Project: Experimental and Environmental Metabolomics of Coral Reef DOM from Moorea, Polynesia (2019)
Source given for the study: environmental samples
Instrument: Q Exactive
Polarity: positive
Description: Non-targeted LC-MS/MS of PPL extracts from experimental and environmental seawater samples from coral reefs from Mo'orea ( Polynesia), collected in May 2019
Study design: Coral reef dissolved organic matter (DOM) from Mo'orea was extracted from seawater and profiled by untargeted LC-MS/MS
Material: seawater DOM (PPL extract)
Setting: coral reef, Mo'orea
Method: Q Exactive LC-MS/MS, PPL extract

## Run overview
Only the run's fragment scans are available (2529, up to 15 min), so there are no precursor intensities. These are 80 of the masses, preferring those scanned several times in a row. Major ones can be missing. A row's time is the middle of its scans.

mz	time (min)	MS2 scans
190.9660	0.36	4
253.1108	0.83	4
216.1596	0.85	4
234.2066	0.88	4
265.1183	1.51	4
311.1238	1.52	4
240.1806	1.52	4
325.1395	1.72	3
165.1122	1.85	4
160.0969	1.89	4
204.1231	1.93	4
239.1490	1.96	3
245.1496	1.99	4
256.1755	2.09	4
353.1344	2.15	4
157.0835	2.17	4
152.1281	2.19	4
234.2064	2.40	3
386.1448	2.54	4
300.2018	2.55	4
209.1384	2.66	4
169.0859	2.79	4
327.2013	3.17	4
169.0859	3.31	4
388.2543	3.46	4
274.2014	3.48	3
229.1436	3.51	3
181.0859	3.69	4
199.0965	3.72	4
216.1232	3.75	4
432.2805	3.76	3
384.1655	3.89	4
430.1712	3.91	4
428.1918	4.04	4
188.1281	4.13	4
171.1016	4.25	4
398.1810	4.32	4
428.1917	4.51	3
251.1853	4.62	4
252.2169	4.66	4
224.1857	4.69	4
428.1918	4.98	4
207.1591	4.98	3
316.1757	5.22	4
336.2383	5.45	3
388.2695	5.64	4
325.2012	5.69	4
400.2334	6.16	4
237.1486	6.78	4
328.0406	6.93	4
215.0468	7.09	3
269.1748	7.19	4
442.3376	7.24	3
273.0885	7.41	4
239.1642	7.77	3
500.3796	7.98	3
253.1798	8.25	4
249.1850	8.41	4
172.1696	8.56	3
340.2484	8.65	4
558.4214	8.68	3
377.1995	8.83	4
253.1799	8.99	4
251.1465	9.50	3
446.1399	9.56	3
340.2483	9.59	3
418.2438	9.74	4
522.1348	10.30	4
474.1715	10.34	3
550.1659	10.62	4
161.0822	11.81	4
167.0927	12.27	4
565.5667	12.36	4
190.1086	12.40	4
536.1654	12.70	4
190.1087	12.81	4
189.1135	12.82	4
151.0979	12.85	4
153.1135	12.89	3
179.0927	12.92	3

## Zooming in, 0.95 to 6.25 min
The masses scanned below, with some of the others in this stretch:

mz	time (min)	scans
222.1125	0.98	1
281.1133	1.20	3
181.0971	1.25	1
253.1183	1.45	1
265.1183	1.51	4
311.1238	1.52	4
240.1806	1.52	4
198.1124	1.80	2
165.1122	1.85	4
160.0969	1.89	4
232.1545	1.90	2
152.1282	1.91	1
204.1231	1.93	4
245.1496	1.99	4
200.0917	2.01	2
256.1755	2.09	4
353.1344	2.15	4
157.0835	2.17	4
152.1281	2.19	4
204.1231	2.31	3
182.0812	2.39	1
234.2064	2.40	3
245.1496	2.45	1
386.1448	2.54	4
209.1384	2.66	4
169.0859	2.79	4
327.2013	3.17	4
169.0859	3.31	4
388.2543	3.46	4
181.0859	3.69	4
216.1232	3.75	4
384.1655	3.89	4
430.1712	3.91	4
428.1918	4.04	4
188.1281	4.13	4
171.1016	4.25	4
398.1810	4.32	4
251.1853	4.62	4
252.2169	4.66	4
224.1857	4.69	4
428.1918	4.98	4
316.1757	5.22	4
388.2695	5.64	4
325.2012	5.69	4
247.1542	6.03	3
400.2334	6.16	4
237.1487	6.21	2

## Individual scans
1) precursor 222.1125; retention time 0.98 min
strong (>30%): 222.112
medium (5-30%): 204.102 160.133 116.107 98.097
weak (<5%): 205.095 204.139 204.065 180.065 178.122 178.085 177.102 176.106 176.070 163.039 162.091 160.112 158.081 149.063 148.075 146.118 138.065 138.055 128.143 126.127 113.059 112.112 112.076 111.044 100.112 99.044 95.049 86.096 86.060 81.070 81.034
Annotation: C12H16NO3+; most likely C12H15NO3 as [M+H]+. No structure assigned. Confidence 0.77.
Annotated peaks: 222.112 precursor | 204.102 C12H14NO2+ (H2O lost) | 180.065 C9H10NO3+ (C3H6 lost) | 178.122 C11H16NO+ (CO2 lost) | 178.085 C10H12NO2+ (C2H4O lost) | 176.106 C11H14NO+ (CH2O2 lost) | 176.070 C10H10NO2+ (C2H6O lost) | 163.039 C9H7O3+ (C3H9N lost) | 162.091 C10H12NO+ (C2H4O2 lost) | 160.112 C11H14N+ (CH2O3 lost) | 158.081 C7H12NO3+ (C5H4 lost) | 148.075 C9H10NO+ (C3H6O2 lost) | 138.055 C7H8NO2+ (C5H8O lost) | 113.059 C6H9O2+ | 112.076 C6H10NO+ | 111.044 C6H7O2+ | 99.044 C5H7O2+ | 98.097 C6H12N+ | 95.049 C6H7O+ | 86.096 C5H12N+ | 86.060 C4H8NO+ | 81.070 C6H9+ | 81.034 C5H5O+

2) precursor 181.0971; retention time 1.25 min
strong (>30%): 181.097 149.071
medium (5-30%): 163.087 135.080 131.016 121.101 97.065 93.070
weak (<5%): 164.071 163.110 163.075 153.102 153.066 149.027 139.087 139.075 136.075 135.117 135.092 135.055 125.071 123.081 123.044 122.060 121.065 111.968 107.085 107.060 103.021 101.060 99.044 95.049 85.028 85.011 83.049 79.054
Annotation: Composition C9H13N2O2+; not identified further. Confidence 0.99.
Annotated peaks: 181.097 precursor | 164.071 C9H10NO2+ (NH3 lost) | 163.087 C9H11N2O+ (H2O lost) | 153.102 C8H13N2O+ (CO lost) | 153.066 C7H9N2O2+ (C2H4 lost) | 149.071 C8H9N2O+ (CH4O lost) | 139.087 C7H11N2O+ (C2H2O lost) | 139.075 C8H11O2+ (CH2N2 lost) | 136.075 C8H10NO+ (CH3NO lost) | 135.092 C8H11N2+ (CH2O2 lost) | 135.055 C7H7N2O+ (C2H6O lost) | 125.071 C6H9N2O+ (C3H4O lost) | 123.081 C8H11O+ (CH2N2O lost) | 123.044 C7H7O2+ (C2H6N2 lost) | 122.060 C7H8NO+ (C2H5NO lost) | 121.065 C8H9O+ (CH4N2O lost) | 107.085 C8H11+ (CH2N2O2 lost) | 107.060 C6H7N2+ (C3H6O2 lost) | 101.060 C5H9O2+ (C4H4N2 lost) | 99.044 C5H7O2+ (C4H6N2 lost) | 97.065 C6H9O+ (C3H4N2O lost) | 95.049 C6H7O+ (C3H6N2O lost) | 93.070 C7H9+ (C2H4N2O2 lost) | 85.028 C4H5O2+ (C5H8N2 lost) | 83.049 C5H7O+ (C4H6N2O lost) | 79.054 C6H7+

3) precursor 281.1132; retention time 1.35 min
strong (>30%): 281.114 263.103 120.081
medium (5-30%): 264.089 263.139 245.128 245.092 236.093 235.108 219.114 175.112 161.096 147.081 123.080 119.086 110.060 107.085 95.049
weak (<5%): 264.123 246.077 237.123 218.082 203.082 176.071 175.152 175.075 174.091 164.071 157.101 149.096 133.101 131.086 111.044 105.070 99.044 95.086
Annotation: C13H17N2O5+; most likely C13H16N2O5 as [M+H]+. No structure assigned. Confidence 0.88.
Annotated peaks: 281.114 precursor | 263.103 C13H15N2O4+ (H2O lost) | 246.077 C13H12NO4+ (H2O + NH3 lost) | 245.092 C13H13N2O3+ (2 H2O lost) | 237.123 C12H17N2O3+ (CO2 lost) | 236.093 C12H14NO4+ (CH3NO lost) | 235.108 C12H15N2O3+ (CH2O2 lost) | 219.114 C12H15N2O2+ (CH2O3 lost) | 218.082 C12H12NO3+ (CH5NO2 lost) | 203.082 C11H11N2O2+ (C2H6O3 lost) | 176.071 C10H10NO2+ | 175.112 C12H15O+ | 175.075 C11H11O2+ | 174.091 C11H12NO+ | 164.071 C9H10NO2+ | 161.096 C11H13O+ | 157.101 C12H13+ | 149.096 C10H13O+ | 147.081 C10H11O+ | 133.101 C10H13+ | 131.086 C10H11+ | 123.080 C8H11O+ | 120.081 C8H10N+ | 119.086 C9H11+ | 111.044 C6H7O2+ | 110.060 C6H8NO+ | 107.085 C8H11+ | 105.070 C8H9+ | 99.044 C5H7O2+ | 95.086 C7H11+ | 95.049 C6H7O+

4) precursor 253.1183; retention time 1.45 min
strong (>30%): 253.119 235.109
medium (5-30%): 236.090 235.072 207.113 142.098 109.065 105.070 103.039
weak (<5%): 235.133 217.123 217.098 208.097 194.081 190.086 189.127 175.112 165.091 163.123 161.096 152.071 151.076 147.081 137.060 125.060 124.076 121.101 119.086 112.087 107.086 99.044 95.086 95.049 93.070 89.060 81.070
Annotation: Composition C12H17N2O4+; not identified further. Confidence 0.94.
Annotated peaks: 253.119 precursor | 235.109 C12H15N2O3+ (H2O lost) | 208.097 C11H14NO3+ (CH3NO lost) | 207.113 C11H15N2O2+ (CH2O2 lost) | 194.081 C10H12NO3+ (C2H5NO lost) | 190.086 C11H12NO2+ (CH5NO2 lost) | 165.091 C10H13O2+ (C2H4N2O2 lost) | 163.123 C10H15N2+ (C2H2O4 lost) | 161.096 C11H13O+ (CH4N2O3 lost) | 152.071 C8H10NO2+ | 151.076 C9H11O2+ | 147.081 C10H11O+ | 137.060 C8H9O2+ | 125.060 C7H9O2+ | 124.076 C7H10NO+ | 119.086 C9H11+ | 109.065 C7H9O+ | 107.086 C8H11+ | 105.070 C8H9+ | 103.039 C4H7O3+ | 99.044 C5H7O2+ | 95.086 C7H11+ | 95.049 C6H7O+ | 93.070 C7H9+ | 89.060 C4H9O2+ | 81.070 C6H9+

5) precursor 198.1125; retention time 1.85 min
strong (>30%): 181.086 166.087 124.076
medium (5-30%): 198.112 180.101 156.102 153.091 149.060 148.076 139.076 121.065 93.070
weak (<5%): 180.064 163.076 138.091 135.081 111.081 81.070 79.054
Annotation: Composition C10H16NO3+; not identified further. Confidence 1.00.
Annotated peaks: 198.112 precursor | 181.086 C10H13O3+ (NH3 lost) | 180.101 C10H14NO2+ (H2O lost) | 166.087 C9H12NO2+ (CH4O lost) | 156.102 C8H14NO2+ (C2H2O lost) | 153.091 C9H13O2+ (CH3NO lost) | 149.060 C9H9O2+ | 148.076 C9H10NO+ | 139.076 C8H11O2+ (C2H5NO lost) | 124.076 C7H10NO+ (C3H6O2 lost) | 121.065 C8H9O+ (C2H7NO2 lost) | 93.070 C7H9+ | 79.054 C6H7+

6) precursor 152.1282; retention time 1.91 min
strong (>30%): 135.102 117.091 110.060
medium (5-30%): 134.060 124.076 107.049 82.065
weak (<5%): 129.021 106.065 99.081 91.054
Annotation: C6H18NO3+; most likely C6H14O3 as [M+NH4]+. No structure assigned. Confidence 0.99.
Structure candidates for C6H14O3 [M+NH4]+, most likely first: Trimethylolpropane, CCC(CO)(CO)CO, p=0.25 | 1,1'-oxydi-2-propanol, CC(O)COCC(C)O, p=0.13 | 3-(3-hydroxypropoxy)propan-1-ol, OCCCOCCCO, p=0.03 | something else, p=0.59
Annotated peaks: 135.102 C6H15O3+ (NH3 lost) | 117.091 C6H13O2+ (H2O + NH3 lost) | 99.081 C6H11O+ (2 H2O + NH3 lost)

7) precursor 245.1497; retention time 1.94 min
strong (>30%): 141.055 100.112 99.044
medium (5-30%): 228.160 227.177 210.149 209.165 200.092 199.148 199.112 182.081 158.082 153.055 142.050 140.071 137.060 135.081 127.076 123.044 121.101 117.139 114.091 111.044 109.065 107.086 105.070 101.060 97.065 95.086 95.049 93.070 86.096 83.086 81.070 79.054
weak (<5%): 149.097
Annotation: Composition C11H21N2O4+; not identified further. Confidence 0.99.
Annotated peaks: 200.092 C9H14NO4+ (C2H7N lost) | 182.081 C9H12NO3+ | 158.082 C7H12NO3+ (C4H9NO lost) | 153.055 C8H9O3+ | 149.097 C10H13O+ | 142.050 C6H8NO3+ | 141.055 C7H9O3+ | 140.071 C7H10NO2+ | 137.060 C8H9O2+ | 135.081 C9H11O+ | 127.076 C7H11O2+ | 123.044 C7H7O2+ | 117.139 C6H17N2+ | 114.091 C6H12NO+ | 111.044 C6H7O2+ | 109.065 C7H9O+ | 107.086 C8H11+ | 105.070 C8H9+ | 101.060 C5H9O2+ | 100.112 C6H14N+ | 99.044 C5H7O2+ | 97.065 C6H9O+ | 95.086 C7H11+ | 95.049 C6H7O+ | 93.070 C7H9+ | 86.096 C5H12N+ | 83.086 C6H11+ | 81.070 C6H9+ | 79.054 C6H7+

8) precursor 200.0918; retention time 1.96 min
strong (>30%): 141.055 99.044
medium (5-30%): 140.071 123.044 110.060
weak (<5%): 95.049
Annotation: Composition C9H14NO4+; not identified further. Confidence 1.00.
Annotated peaks: 141.055 C7H9O3+ (C2H5NO lost) | 140.071 C7H10NO2+ (C2H4O2 lost) | 123.044 C7H7O2+ (C2H7NO2 lost) | 110.060 C6H8NO+ (C3H6O3 lost) | 99.044 C5H7O2+

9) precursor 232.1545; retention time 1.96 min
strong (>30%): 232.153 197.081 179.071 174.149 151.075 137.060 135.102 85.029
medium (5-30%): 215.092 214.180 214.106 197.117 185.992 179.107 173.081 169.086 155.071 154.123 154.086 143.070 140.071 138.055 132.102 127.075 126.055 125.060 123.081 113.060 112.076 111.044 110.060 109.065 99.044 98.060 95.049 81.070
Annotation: Composition C11H22NO4+; not identified further. Confidence 0.98.
Annotated peaks: 232.153 precursor | 197.117 C11H17O3+ (H2O + NH3 lost) | 179.107 C11H15O2+ (2 H2O + NH3 lost) | 174.149 C9H20NO2+ (C2H2O2 lost) | 173.081 C8H13O4+ (C3H9N lost) | 169.086 C9H13O3+ | 155.071 C8H11O3+ | 154.123 C9H16NO+ (C2H6O3 lost) | 154.086 C8H12NO2+ | 151.075 C9H11O2+ | 143.070 C7H11O3+ (C4H11NO lost) | 137.060 C8H9O2+ | 135.102 C6H15O3+ (C5H7NO lost) | 132.102 C6H14NO2+ | 127.075 C7H11O2+ | 126.055 C6H8NO2+ | 125.060 C7H9O2+ | 123.081 C8H11O+ | 113.060 C6H9O2+ | 112.076 C6H10NO+ | 111.044 C6H7O2+ | 110.060 C6H8NO+ | 109.065 C7H9O+ | 99.044 C5H7O2+ | 98.060 C5H8NO+ | 95.049 C6H7O+ | 85.029 C4H5O2+ | 81.070 C6H9+

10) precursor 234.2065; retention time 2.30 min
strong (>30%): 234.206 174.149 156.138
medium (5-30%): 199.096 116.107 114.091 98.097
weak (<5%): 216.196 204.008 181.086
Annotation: C12H28NO3+; most likely C12H27NO3 as [M+H]+. No structure assigned. Confidence 0.98. Class: Organooxygen compounds.
Annotated peaks: 234.206 precursor | 174.149 C9H20NO2+ (C3H8O lost) | 156.138 C9H18NO+ | 116.107 C6H14NO+ | 114.091 C6H12NO+ | 98.097 C6H12N+

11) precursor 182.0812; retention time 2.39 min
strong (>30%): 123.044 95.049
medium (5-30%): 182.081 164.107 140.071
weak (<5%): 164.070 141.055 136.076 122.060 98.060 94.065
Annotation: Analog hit: Vanillin | COc1cc(C=O)ccc1O | [M+H]+ | delta +29.0265 | +CH3N. So [M+H]+ of C9H11NO3. Treat the relationship as a lead only.
Annotated peaks: 182.081 precursor | 164.070 C9H10NO2+ (H2O lost) | 141.055 C7H9O3+ (C2H3N lost) | 140.071 C7H10NO2+ (C2H2O lost) | 136.076 C8H10NO+ (CH2O2 lost) | 123.044 C7H7O2+ (C2H5NO lost) | 98.060 C5H8NO+ (C4H4O2 lost) | 95.049 C6H7O+ (C3H5NO2 lost) | 94.065 C6H8N+ (C3H4O3 lost)

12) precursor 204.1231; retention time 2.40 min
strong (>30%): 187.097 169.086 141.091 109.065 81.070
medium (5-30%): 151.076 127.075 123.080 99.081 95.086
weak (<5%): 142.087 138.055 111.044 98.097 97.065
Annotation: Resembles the [M+NH4]+ spectrum of gamma-Octanolactone (CCCCC1CCC(=O)O1, m/z 160.1332); the precursor differs by +CO2. Formula C9H14O4, [M+NH4]+. Suggests a carboxyl group added. The formula is firmer than the structure.
Annotated peaks: 187.097 C9H15O4+ (NH3 lost) | 169.086 C9H13O3+ (H2O + NH3 lost) | 151.076 C9H11O2+ (2 H2O + NH3 lost) | 141.091 C8H13O2+ (CH5NO2 lost) | 127.075 C7H11O2+ (C2H7NO2 lost) | 111.044 C6H7O2+ | 81.070 C6H9+

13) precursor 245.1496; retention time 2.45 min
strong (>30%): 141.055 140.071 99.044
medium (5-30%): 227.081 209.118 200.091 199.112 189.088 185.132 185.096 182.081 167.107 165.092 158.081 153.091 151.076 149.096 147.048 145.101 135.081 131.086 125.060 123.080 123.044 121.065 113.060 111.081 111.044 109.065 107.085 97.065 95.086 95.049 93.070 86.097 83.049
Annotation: Composition C11H21N2O4+; not identified further. Confidence 0.98.
Annotated peaks: 200.091 C9H14NO4+ (C2H7N lost) | 189.088 C7H13N2O4+ (C4H8 lost) | 182.081 C9H12NO3+ | 167.107 C10H15O2+ (CH6N2O2 lost) | 165.092 C10H13O2+ | 158.081 C7H12NO3+ (C4H9NO lost) | 153.091 C9H13O2+ (C2H8N2O2 lost) | 151.076 C9H11O2+ | 149.096 C10H13O+ | 141.055 C7H9O3+ | 140.071 C7H10NO2+ | 135.081 C9H11O+ | 131.086 C10H11+ | 125.060 C7H9O2+ | 123.080 C8H11O+ | 123.044 C7H7O2+ | 121.065 C8H9O+ | 113.060 C6H9O2+ | 111.081 C7H11O+ | 111.044 C6H7O2+ | 109.065 C7H9O+ | 107.085 C8H11+ | 99.044 C5H7O2+ | 97.065 C6H9O+ | 95.086 C7H11+ | 95.049 C6H7O+ | 93.070 C7H9+ | 86.097 C5H12N+ | 83.049 C5H7O+

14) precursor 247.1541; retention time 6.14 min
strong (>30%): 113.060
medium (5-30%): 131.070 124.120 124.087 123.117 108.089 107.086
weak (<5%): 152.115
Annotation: C12H23O5+; most likely C12H22O5 as [M+H]+. No structure assigned. Confidence 0.83.
Annotated peaks: 131.070 C6H11O3+ | 123.117 C9H15+ | 113.060 C6H9O2+ | 107.086 C8H11+

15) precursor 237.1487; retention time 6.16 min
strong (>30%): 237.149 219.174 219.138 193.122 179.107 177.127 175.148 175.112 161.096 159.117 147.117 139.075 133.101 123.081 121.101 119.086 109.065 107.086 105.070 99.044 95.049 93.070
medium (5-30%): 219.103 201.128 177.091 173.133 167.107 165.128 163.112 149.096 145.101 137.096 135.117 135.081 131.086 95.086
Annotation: C14H21O3+; most likely C14H20O3 as [M+H]+. No structure assigned. Confidence 0.85.
Annotated peaks: 237.149 precursor | 219.138 C14H19O2+ (H2O lost) | 201.128 C14H17O+ (2 H2O lost) | 193.122 C12H17O2+ (C2H4O lost) | 179.107 C11H15O2+ (C3H6O lost) | 177.127 C12H17O+ (C2H4O2 lost) | 177.091 C11H13O2+ (C3H8O lost) | 175.148 C13H19+ (CH2O3 lost) | 175.112 C12H15O+ (C2H6O2 lost) | 173.133 C13H17+ (CH2O2 + H2O lost) | 167.107 C10H15O2+ (C4H6O lost) | 165.128 C11H17O+ (C3H4O2 lost) | 163.112 C11H15O+ (C3H6O2 lost) | 161.096 C11H13O+ (C3H8O2 lost) | 159.117 C12H15+ (C2H6O3 lost) | 149.096 C10H13O+ (C4H8O2 lost) | 147.117 C11H15+ (C3H6O3 lost) | 145.101 C11H13+ (C3H8O3 lost) | 139.075 C8H11O2+ (C6H10O lost) | 137.096 C9H13O+ | 135.117 C10H15+ | 135.081 C9H11O+ | 133.101 C10H13+ | 131.086 C10H11+ | 123.081 C8H11O+ | 119.086 C9H11+ | 109.065 C7H9O+ | 107.086 C8H11+ | 105.070 C8H9+ | 99.044 C5H7O2+ | 95.086 C7H11+ | 95.049 C6H7O+ | 93.070 C7H9+

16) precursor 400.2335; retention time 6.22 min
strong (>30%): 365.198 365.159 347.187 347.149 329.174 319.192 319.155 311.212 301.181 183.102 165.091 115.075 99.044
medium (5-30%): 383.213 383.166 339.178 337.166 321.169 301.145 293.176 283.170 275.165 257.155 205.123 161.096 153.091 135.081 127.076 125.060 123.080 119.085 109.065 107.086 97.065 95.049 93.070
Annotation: C20H34NO7+; most likely C20H30O7 as [M+NH4]+. No structure assigned. Confidence 0.92.
Annotated peaks: 337.166 C18H25O6+ | 329.174 C20H25O4+ | 321.169 C18H25O5+ | 319.155 C18H23O5+ | 283.170 C19H23O2+ | 275.165 C17H23O3+ | 205.123 C13H17O2+ | 183.102 C10H15O3+ | 165.091 C10H13O2+ | 161.096 C11H13O+ | 153.091 C9H13O2+ | 135.081 C9H11O+ | 127.076 C7H11O2+ | 125.060 C7H9O2+ | 123.080 C8H11O+ | 119.085 C9H11+ | 115.075 C6H11O2+ | 109.065 C7H9O+ | 107.086 C8H11+ | 99.044 C5H7O2+ | 97.065 C6H9O+ | 95.049 C6H7O+ | 93.070 C7H9+

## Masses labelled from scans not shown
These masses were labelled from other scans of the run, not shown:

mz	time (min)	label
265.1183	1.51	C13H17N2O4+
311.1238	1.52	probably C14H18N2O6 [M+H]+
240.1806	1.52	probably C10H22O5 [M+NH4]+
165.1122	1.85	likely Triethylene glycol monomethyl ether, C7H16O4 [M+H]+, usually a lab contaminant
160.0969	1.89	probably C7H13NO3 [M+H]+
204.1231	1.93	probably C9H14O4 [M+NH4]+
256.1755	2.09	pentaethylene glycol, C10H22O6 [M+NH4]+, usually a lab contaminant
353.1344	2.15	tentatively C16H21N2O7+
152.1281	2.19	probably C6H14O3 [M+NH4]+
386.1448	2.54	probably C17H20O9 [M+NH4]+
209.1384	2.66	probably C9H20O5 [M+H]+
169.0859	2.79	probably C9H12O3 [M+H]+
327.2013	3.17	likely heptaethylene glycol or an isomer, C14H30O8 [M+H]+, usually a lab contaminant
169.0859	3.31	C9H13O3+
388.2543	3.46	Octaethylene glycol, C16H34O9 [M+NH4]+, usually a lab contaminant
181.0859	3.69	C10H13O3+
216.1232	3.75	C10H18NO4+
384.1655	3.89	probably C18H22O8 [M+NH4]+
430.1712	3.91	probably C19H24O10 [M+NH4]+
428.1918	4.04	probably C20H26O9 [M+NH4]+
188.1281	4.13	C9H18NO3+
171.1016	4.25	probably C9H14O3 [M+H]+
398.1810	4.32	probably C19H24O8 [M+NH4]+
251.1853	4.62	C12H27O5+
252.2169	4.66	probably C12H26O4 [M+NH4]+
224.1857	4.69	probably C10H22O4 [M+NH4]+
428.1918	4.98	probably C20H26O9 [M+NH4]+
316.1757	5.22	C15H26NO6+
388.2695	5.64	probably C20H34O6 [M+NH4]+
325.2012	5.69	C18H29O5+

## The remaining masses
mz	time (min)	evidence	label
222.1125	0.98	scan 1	probably C12H15NO3 [M+H]+
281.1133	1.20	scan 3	probably C13H16N2O5 [M+H]+
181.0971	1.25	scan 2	C9H13N2O2+
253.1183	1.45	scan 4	C12H17N2O4+
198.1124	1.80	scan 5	C10H16NO3+
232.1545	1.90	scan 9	C11H22NO4+
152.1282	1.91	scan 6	probably C6H14O3 [M+NH4]+
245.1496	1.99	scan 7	C11H21N2O4+
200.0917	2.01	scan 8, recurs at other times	C9H14NO4+ (perhaps background, or a peak's tail)
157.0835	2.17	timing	probably [M+Na]+ of the molecule that gives 152.1281 (C6H14O3)
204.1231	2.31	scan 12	probably C9H14O4 [M+NH4]+
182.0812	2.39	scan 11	probably C9H11NO3 [M+H]+
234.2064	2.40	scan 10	probably C12H27NO3 [M+H]+
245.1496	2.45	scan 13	C11H21N2O4+
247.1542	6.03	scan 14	probably C12H22O5 [M+H]+
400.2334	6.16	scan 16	probably C20H30O7 [M+NH4]+
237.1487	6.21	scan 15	probably C14H20O3 [M+H]+

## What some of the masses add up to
- At 2.19 min, 2 masses probably come from one molecule, C6H14O3: 152.1281 [M+NH4]+ and 157.0835 [M+Na]+.